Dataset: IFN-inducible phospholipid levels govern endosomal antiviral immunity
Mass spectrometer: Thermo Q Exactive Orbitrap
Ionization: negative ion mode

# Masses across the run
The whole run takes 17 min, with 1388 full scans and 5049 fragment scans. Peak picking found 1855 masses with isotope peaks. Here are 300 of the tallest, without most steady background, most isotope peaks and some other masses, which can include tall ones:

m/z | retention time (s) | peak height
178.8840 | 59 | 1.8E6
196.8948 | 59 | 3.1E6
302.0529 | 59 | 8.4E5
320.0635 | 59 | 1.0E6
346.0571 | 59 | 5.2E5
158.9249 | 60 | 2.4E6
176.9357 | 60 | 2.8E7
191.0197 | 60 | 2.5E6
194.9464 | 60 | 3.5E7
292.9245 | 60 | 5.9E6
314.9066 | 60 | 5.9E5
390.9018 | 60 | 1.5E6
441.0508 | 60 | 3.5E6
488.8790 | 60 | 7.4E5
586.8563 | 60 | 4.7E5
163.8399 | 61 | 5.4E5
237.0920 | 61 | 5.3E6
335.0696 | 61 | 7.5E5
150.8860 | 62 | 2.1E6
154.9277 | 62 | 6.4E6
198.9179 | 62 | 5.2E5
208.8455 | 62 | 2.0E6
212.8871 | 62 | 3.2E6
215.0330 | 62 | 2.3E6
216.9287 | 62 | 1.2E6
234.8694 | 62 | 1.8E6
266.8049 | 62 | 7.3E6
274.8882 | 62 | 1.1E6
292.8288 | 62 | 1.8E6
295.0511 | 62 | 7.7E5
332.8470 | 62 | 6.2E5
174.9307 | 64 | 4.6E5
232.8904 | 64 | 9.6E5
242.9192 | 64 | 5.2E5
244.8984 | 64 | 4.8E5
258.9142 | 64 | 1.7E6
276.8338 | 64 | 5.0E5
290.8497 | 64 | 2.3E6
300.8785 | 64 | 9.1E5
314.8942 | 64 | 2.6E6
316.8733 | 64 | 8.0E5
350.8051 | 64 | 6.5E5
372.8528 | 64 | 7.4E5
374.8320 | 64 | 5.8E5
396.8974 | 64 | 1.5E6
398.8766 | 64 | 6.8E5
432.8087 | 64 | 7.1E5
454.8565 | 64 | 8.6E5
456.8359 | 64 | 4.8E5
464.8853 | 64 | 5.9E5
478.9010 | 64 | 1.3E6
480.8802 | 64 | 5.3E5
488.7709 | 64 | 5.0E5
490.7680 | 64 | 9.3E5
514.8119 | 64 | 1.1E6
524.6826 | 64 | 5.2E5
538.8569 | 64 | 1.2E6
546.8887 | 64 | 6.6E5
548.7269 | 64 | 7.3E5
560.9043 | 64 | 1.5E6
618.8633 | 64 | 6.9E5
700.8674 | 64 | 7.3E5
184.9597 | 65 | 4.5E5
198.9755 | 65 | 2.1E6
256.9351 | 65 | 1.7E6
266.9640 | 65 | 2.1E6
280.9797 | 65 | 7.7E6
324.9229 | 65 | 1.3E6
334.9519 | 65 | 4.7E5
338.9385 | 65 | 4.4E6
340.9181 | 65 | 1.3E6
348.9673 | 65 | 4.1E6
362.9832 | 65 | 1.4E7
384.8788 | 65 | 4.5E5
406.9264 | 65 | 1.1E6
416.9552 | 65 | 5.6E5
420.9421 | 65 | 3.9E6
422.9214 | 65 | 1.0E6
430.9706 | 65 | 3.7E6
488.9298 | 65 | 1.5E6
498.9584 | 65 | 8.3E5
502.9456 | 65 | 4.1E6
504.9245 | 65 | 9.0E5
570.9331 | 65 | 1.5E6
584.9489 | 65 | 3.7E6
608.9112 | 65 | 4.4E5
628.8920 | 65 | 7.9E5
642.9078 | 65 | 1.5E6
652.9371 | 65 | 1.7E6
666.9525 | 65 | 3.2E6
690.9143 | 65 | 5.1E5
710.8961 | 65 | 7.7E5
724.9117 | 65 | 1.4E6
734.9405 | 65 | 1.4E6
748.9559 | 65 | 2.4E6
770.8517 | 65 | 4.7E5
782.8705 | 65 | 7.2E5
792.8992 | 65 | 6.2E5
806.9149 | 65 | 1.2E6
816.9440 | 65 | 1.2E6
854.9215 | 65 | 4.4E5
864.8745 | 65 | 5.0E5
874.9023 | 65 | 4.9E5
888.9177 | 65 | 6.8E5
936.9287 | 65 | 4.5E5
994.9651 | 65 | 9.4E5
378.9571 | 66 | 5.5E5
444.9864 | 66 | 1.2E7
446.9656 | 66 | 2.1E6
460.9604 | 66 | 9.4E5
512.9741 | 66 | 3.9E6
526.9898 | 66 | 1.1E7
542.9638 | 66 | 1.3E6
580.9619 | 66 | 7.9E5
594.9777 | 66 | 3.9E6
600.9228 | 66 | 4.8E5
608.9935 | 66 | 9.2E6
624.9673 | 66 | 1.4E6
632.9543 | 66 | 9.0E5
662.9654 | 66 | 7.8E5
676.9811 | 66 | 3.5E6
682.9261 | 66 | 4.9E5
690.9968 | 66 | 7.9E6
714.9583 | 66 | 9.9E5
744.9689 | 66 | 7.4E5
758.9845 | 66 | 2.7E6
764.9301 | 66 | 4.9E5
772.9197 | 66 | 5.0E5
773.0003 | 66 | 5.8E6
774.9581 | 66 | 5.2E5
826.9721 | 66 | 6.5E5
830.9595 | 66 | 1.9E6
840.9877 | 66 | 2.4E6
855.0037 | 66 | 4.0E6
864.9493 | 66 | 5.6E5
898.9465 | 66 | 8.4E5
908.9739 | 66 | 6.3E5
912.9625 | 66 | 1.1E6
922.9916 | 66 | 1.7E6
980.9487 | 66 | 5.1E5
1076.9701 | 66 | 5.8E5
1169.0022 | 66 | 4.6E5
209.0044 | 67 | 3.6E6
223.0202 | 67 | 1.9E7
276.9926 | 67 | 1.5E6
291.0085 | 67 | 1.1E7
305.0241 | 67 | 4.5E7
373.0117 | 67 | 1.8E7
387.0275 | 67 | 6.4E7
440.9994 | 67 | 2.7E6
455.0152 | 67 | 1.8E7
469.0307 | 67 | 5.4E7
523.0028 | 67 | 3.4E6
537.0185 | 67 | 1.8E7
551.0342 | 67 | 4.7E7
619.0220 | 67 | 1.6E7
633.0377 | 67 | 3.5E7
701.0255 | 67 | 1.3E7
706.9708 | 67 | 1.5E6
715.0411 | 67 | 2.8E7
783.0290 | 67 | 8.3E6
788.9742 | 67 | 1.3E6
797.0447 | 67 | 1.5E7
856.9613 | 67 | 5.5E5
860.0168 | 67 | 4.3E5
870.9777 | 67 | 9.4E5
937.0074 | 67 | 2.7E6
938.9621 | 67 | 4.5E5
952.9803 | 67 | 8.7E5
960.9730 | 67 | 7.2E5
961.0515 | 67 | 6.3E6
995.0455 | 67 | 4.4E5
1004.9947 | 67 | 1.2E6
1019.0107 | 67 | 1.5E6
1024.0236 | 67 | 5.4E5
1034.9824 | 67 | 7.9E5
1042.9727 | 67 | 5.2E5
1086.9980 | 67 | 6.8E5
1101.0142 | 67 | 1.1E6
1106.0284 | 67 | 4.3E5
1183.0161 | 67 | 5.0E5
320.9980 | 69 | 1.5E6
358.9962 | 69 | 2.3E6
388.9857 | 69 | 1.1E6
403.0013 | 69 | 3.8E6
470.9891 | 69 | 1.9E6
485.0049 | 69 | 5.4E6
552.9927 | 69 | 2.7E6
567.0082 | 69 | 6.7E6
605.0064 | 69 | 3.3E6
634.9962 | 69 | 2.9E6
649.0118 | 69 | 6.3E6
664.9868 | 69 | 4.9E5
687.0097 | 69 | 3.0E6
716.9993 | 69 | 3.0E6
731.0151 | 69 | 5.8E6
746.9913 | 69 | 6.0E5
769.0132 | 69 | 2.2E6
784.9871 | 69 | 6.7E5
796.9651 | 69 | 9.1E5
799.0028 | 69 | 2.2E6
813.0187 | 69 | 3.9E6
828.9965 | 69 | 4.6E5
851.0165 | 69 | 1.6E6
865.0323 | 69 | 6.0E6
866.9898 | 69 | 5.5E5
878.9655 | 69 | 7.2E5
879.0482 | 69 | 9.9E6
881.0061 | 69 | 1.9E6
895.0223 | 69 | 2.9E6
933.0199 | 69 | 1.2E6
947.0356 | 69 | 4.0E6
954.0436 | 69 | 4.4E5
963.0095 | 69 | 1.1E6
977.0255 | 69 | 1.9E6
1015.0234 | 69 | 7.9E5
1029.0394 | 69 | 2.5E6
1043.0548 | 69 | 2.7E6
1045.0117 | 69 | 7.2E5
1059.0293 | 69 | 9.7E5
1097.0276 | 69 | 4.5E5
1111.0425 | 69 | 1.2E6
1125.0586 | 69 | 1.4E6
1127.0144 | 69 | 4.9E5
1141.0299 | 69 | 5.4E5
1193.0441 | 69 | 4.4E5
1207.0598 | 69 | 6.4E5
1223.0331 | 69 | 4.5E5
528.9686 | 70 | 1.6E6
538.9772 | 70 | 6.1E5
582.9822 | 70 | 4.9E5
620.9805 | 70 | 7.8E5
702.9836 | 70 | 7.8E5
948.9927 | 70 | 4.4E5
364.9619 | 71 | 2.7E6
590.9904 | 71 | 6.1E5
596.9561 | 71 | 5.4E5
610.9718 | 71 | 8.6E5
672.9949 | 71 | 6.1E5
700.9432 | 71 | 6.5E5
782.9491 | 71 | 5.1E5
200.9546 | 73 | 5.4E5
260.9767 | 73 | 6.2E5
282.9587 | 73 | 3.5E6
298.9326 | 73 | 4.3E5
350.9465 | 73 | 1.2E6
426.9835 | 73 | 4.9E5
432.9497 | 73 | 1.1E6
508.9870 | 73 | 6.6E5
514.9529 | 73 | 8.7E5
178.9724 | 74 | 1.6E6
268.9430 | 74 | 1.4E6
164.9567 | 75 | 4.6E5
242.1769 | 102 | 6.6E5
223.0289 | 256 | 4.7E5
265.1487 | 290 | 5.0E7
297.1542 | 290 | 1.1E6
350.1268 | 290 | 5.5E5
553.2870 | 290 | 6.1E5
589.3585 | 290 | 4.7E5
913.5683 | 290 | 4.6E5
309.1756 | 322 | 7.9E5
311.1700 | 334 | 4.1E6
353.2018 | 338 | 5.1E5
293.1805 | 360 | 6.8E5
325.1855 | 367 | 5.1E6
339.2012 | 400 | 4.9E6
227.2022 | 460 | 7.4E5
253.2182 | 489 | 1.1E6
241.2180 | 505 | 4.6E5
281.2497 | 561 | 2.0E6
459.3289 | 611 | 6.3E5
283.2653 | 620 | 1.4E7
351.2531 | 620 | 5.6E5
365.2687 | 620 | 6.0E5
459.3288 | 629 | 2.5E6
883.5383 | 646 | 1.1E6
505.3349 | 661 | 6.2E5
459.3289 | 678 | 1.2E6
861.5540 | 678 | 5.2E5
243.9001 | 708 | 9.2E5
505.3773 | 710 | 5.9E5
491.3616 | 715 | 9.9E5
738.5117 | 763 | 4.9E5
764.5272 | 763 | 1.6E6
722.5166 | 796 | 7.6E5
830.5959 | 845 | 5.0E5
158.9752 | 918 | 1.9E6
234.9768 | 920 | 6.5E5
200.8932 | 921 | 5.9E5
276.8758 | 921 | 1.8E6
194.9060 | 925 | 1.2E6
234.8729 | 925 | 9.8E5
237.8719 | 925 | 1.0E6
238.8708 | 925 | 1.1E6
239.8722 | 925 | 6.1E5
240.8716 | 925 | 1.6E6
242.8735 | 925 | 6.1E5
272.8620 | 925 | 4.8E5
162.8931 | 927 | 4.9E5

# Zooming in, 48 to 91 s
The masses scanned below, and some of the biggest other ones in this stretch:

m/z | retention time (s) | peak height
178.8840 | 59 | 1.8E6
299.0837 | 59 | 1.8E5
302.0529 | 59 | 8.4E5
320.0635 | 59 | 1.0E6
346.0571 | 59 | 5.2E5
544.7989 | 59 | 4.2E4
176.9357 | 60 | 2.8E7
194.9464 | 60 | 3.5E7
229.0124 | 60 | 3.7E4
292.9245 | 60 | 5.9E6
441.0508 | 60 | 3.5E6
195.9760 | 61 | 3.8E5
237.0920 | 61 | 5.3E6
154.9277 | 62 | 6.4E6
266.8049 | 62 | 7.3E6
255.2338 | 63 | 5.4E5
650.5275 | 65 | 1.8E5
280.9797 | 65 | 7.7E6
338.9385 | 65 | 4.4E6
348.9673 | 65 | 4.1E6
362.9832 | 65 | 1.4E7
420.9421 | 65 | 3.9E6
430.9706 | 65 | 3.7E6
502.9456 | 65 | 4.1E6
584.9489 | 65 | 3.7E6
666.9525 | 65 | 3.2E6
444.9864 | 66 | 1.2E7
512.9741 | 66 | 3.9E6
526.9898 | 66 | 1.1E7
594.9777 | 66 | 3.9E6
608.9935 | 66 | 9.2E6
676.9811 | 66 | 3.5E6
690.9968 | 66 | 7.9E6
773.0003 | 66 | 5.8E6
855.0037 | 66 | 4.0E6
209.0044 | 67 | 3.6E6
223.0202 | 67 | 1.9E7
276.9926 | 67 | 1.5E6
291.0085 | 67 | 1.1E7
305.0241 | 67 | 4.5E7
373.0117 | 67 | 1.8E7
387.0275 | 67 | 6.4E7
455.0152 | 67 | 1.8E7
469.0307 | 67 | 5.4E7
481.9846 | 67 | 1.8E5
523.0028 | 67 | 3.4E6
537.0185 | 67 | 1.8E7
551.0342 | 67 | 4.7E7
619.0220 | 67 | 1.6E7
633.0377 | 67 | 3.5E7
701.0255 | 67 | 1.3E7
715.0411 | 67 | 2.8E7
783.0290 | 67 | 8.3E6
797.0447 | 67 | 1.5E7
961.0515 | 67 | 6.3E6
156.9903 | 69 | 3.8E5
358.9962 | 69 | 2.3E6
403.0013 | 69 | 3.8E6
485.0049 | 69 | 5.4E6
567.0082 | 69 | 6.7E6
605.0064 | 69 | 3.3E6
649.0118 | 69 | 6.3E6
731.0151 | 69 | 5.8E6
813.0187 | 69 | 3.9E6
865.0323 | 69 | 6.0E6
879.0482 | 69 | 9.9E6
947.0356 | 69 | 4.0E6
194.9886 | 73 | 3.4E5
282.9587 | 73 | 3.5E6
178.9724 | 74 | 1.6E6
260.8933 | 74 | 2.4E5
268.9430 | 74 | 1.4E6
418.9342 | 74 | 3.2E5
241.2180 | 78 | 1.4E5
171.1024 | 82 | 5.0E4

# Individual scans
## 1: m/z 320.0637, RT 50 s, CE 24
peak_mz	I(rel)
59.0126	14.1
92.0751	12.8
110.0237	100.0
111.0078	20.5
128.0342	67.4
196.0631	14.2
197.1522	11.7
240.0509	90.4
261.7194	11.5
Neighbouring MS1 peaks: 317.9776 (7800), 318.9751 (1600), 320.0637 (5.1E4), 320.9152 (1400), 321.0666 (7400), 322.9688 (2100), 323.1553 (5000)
Tentative composition C11H14NO10-. This ion alone may not settle the call.

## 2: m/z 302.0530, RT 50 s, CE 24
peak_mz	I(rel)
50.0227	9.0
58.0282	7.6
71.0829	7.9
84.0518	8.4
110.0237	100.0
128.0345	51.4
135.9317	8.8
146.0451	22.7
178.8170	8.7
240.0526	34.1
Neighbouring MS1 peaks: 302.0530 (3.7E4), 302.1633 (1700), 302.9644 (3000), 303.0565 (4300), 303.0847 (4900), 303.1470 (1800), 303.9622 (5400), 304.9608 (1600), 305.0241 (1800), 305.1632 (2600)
The ion is C11H12NO9-. A better scan would help confirm this.

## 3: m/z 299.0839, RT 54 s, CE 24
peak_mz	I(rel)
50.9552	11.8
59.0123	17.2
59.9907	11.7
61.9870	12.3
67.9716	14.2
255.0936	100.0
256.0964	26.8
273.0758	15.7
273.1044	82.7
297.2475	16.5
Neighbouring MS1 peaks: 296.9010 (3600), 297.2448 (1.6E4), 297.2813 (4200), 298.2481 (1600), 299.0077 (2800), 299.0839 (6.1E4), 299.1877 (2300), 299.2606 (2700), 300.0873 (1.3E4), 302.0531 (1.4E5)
Tentative composition C19H11N2O2-. Some main peaks are unassigned, so the spectrum may be mixed.

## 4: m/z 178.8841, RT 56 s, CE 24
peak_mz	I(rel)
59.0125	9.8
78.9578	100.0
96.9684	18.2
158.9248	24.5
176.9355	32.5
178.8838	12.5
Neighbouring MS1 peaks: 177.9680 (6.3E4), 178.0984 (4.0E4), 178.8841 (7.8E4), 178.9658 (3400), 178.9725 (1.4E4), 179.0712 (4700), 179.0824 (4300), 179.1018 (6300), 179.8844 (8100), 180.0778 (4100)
Likely inorganic or metal-containing ion. (p = 0.80) The spectrum may be mixed.

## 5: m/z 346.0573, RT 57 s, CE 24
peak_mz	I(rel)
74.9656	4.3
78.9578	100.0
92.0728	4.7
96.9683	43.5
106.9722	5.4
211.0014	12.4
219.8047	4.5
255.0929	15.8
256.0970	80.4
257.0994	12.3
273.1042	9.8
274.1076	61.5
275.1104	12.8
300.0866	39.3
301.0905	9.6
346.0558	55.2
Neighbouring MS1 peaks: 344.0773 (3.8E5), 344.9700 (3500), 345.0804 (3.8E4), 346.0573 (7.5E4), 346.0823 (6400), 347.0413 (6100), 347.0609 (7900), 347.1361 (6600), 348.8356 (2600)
The ion is C10H13N5O7P-. Some main peaks are unassigned, so the spectrum may be mixed.

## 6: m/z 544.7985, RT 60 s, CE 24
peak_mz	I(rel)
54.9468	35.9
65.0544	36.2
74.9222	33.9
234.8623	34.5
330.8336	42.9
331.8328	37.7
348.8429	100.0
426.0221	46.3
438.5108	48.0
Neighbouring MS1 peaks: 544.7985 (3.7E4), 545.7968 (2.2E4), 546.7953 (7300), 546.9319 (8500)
Likely inorganic or metal-containing ion. (p = 0.65)

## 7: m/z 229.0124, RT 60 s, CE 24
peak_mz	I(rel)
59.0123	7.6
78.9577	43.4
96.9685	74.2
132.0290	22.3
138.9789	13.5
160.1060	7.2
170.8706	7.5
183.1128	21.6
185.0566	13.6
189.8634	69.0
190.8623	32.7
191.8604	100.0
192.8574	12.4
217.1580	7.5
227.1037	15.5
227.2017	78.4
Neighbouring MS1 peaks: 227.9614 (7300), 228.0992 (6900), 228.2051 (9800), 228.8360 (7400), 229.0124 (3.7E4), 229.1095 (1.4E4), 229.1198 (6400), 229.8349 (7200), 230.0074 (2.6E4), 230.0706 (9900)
The ion is C5H10O8P-. A better scan would help confirm this. Some main peaks are unassigned, so the spectrum may be mixed.

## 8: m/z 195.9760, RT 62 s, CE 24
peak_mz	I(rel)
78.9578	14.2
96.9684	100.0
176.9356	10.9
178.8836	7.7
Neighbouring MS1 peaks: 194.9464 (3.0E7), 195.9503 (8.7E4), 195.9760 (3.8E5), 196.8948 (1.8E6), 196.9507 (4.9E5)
Likely inorganic or metal-containing ion. (p = 0.80)

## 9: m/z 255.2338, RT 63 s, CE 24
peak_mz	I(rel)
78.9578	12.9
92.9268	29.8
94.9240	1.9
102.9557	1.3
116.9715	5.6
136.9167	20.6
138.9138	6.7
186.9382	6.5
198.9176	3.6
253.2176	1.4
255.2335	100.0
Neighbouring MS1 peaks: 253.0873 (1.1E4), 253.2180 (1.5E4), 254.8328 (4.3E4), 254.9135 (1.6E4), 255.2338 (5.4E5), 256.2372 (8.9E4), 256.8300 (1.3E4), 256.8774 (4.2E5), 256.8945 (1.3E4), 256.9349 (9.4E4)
Tentative composition C16H31O2-. A better scan would help confirm this.

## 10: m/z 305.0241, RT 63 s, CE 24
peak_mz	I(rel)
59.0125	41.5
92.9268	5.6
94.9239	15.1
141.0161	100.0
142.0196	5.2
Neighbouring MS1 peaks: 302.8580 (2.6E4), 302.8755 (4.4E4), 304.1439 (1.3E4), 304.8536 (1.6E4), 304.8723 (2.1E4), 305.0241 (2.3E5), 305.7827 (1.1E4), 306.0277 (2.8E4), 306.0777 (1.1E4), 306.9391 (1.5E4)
Probably not a sample metabolite as such: salt cluster ion, C8H12O8Na3-. A better scan would help confirm this. (p = 0.95)

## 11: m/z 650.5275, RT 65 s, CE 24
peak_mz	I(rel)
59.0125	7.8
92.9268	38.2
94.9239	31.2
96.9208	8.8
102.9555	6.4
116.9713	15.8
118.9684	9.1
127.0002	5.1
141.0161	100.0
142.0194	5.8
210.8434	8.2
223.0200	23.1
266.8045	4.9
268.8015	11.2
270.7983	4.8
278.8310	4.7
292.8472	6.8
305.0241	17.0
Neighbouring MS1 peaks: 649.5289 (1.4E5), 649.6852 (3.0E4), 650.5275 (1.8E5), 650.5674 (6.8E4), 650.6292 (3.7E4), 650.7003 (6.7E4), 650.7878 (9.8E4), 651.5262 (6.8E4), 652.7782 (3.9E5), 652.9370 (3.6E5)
Likely inorganic or metal-containing ion. (p = 0.65) The spectrum may be mixed.

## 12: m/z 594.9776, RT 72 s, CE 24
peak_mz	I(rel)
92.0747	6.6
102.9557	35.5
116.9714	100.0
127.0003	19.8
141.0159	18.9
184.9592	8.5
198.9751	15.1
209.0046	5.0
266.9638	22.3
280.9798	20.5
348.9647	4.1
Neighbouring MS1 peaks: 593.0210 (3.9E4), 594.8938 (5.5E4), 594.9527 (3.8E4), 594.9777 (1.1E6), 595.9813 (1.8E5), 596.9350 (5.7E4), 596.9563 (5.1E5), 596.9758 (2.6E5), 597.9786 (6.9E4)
Likely inorganic or metal-containing ion. (p = 0.80)

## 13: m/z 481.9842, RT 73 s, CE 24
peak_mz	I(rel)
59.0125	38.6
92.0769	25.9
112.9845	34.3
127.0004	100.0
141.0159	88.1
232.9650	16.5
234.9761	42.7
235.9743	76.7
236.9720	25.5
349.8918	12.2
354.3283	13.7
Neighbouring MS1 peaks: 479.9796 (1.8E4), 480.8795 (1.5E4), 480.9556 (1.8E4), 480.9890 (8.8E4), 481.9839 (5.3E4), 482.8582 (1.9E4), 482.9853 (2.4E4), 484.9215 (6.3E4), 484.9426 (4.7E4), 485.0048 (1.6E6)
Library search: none. No formula scored well.

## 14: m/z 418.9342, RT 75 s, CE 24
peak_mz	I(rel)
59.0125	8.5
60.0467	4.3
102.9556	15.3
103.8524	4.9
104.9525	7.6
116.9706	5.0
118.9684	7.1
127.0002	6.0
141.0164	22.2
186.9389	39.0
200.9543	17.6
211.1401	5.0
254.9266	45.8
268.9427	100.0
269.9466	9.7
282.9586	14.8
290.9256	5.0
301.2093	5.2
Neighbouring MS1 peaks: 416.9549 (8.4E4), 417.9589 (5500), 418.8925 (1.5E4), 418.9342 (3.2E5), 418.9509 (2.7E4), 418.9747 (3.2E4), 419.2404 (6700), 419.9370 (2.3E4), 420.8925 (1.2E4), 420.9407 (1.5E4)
Likely inorganic or metal-containing ion. (p = 0.80)

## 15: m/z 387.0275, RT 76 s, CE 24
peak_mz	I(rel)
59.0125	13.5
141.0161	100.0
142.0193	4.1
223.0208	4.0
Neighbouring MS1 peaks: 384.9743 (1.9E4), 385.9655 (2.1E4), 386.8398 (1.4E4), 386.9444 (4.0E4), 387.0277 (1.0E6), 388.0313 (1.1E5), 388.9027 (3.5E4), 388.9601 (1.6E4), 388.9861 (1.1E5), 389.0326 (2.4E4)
Probably not a sample metabolite as such: salt cluster ion, C10H15O10Na4-. (p = 0.89)

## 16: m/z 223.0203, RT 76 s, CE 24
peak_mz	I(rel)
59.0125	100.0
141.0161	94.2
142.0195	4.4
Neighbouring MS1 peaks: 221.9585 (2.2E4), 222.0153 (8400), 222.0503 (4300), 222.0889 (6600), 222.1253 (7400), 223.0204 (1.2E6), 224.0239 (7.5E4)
Probably not a sample metabolite as such: salt cluster ion, C6H9O6Na2-. (p = 0.97)

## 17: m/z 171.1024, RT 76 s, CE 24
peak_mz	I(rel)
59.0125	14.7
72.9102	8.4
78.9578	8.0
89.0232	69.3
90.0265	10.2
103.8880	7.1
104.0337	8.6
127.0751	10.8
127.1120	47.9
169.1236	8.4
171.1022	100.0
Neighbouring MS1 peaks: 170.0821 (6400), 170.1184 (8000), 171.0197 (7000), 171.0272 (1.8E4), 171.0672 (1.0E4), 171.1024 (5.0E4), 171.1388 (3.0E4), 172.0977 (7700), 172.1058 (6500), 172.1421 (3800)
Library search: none. No formula scored well. Neutral losses: CO2 to 127.1120. The spectrum may be mixed.

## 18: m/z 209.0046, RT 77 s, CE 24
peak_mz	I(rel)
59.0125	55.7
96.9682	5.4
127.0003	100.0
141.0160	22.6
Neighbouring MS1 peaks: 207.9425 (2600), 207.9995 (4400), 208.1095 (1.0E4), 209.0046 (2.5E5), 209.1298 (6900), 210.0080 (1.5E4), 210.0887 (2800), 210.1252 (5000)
Probably not a sample metabolite as such: salt cluster ion, C5H7O6Na2-. (p = 0.97)

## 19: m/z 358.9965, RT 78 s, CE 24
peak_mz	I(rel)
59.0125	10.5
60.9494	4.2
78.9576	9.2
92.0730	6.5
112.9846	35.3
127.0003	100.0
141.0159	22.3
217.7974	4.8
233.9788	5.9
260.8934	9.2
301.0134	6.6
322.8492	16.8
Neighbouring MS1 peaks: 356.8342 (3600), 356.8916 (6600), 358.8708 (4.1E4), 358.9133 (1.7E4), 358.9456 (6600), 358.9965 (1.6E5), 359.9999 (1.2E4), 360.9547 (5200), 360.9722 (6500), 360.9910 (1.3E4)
Probably not a sample metabolite as such: salt cluster ion, C8H9O8F3Na3-. (p = 0.96)

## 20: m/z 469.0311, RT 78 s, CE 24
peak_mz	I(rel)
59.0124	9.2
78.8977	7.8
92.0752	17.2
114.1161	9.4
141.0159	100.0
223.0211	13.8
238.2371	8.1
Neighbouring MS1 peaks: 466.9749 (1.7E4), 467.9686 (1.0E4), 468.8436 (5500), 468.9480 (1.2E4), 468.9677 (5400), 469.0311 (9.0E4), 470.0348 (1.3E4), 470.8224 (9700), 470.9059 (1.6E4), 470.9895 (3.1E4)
Probably not a sample metabolite as such: salt cluster ion, C12H18O12Na5-. (p = 0.92)

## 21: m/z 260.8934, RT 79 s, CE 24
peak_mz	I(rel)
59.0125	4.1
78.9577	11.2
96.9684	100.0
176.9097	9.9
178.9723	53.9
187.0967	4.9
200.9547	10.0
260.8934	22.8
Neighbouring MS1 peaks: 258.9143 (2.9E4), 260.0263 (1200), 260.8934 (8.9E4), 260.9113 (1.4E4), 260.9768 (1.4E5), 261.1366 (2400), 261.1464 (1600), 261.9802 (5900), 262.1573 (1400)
Likely inorganic or metal-containing ion. (p = 0.80) The spectrum may be mixed.

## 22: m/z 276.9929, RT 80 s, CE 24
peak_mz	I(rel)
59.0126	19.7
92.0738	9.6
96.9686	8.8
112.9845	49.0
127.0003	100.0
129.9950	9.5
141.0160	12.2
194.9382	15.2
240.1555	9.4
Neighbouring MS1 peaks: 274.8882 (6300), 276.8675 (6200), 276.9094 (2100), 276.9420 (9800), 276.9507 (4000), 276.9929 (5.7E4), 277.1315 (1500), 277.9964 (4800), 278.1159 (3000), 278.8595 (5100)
Probably not a sample metabolite as such: magnesium adduct ion, MgC15H6O2Cl-. (p = 0.59)

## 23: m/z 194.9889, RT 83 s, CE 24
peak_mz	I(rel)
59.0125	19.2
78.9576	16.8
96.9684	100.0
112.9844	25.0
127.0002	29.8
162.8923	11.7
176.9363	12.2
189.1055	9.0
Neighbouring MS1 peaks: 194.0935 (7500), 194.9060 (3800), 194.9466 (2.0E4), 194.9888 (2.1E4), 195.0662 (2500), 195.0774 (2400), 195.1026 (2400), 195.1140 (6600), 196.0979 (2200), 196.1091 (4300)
Likely inorganic or metal-containing ion. (p = 0.80) The spectrum may be mixed.

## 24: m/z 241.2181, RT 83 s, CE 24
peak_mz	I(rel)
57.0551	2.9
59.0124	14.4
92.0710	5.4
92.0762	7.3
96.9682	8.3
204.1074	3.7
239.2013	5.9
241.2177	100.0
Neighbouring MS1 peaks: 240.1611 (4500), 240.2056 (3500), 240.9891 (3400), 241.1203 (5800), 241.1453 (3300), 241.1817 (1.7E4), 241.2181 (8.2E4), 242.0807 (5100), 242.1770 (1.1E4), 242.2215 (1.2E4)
Tentative composition C15H29O2-. A better scan would help confirm this.

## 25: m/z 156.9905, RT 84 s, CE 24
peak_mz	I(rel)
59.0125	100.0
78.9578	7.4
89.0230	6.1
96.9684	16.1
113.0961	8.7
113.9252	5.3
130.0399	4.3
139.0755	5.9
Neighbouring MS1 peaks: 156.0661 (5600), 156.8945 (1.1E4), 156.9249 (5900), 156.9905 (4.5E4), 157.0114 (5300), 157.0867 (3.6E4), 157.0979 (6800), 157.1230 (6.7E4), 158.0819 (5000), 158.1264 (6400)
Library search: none. No formula scored well. Neutral losses: H3PO4 to 59.0125. The spectrum may be mixed.

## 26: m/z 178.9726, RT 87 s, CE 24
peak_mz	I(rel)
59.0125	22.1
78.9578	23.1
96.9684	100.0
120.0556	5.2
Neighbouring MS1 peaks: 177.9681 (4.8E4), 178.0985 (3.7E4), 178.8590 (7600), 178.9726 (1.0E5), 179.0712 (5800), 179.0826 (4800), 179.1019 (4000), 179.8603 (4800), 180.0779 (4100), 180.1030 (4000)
Probably not a sample metabolite as such: salt cluster ion, C2H5O6PNa-. (p = 0.96)

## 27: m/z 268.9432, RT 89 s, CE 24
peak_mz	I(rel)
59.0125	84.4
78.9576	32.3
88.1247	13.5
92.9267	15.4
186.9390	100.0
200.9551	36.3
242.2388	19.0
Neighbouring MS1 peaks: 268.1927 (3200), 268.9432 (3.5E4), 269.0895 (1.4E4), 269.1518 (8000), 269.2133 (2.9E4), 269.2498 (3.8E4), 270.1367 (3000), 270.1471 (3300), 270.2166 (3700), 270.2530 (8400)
Likely inorganic or metal-containing ion. (p = 0.80) The spectrum may be mixed.

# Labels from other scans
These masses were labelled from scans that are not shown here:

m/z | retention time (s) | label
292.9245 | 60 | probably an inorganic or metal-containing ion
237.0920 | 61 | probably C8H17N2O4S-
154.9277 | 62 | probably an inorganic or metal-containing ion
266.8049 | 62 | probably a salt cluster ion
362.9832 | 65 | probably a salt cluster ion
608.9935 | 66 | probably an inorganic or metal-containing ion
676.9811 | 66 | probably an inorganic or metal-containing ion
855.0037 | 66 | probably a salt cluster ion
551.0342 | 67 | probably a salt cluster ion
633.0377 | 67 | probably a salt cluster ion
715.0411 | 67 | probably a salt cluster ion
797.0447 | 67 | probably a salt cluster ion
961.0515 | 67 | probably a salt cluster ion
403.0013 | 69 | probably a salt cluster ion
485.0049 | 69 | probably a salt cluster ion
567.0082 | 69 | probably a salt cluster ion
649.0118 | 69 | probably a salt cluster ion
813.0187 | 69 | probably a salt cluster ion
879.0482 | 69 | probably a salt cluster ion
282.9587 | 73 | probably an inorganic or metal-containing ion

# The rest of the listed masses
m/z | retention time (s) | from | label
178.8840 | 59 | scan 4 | probably an inorganic or metal-containing ion
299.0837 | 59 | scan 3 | tentatively C19H11N2O2- (the spectrum may be mixed)
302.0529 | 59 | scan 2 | probably C11H12NO9-
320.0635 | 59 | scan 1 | tentatively C11H14NO10-
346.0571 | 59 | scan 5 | probably C10H13N5O7P- (the spectrum may be mixed)
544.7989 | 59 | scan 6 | probably an inorganic or metal-containing ion
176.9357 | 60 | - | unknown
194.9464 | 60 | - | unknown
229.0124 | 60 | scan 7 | probably C5H10O8P- (the spectrum may be mixed)
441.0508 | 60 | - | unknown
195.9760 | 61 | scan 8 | probably an inorganic or metal-containing ion
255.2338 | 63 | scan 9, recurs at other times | tentatively C16H31O2- (perhaps background, or a peak's tail)
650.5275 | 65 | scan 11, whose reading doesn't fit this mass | unknown
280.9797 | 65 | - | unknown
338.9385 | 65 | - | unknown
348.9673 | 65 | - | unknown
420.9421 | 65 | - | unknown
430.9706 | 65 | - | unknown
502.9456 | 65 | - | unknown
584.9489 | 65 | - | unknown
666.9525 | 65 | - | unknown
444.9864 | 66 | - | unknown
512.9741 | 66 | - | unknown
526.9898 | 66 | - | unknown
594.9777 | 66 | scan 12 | probably an inorganic or metal-containing ion
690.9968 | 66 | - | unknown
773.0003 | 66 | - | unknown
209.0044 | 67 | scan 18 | probably a salt cluster ion
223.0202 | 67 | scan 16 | probably a salt cluster ion
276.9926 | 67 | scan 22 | probably a magnesium adduct ion
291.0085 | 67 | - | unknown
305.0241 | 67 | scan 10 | probably a salt cluster ion
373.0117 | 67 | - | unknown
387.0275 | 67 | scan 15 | probably a salt cluster ion
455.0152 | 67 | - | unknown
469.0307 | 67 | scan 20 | probably a salt cluster ion
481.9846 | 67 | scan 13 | unknown
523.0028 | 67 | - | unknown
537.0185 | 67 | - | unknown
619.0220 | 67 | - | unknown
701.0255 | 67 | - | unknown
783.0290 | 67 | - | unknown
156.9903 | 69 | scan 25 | unknown
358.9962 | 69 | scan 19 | probably a salt cluster ion
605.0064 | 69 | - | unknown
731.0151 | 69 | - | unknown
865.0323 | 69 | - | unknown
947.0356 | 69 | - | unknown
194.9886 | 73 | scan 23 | probably an inorganic or metal-containing ion
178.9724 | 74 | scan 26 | probably a salt cluster ion
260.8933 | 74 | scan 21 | probably an inorganic or metal-containing ion
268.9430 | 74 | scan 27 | probably an inorganic or metal-containing ion
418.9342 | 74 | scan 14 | probably an inorganic or metal-containing ion
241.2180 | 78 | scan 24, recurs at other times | tentatively C15H29O2- (perhaps background, or a peak's tail)
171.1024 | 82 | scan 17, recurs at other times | unknown (perhaps background, or a peak's tail)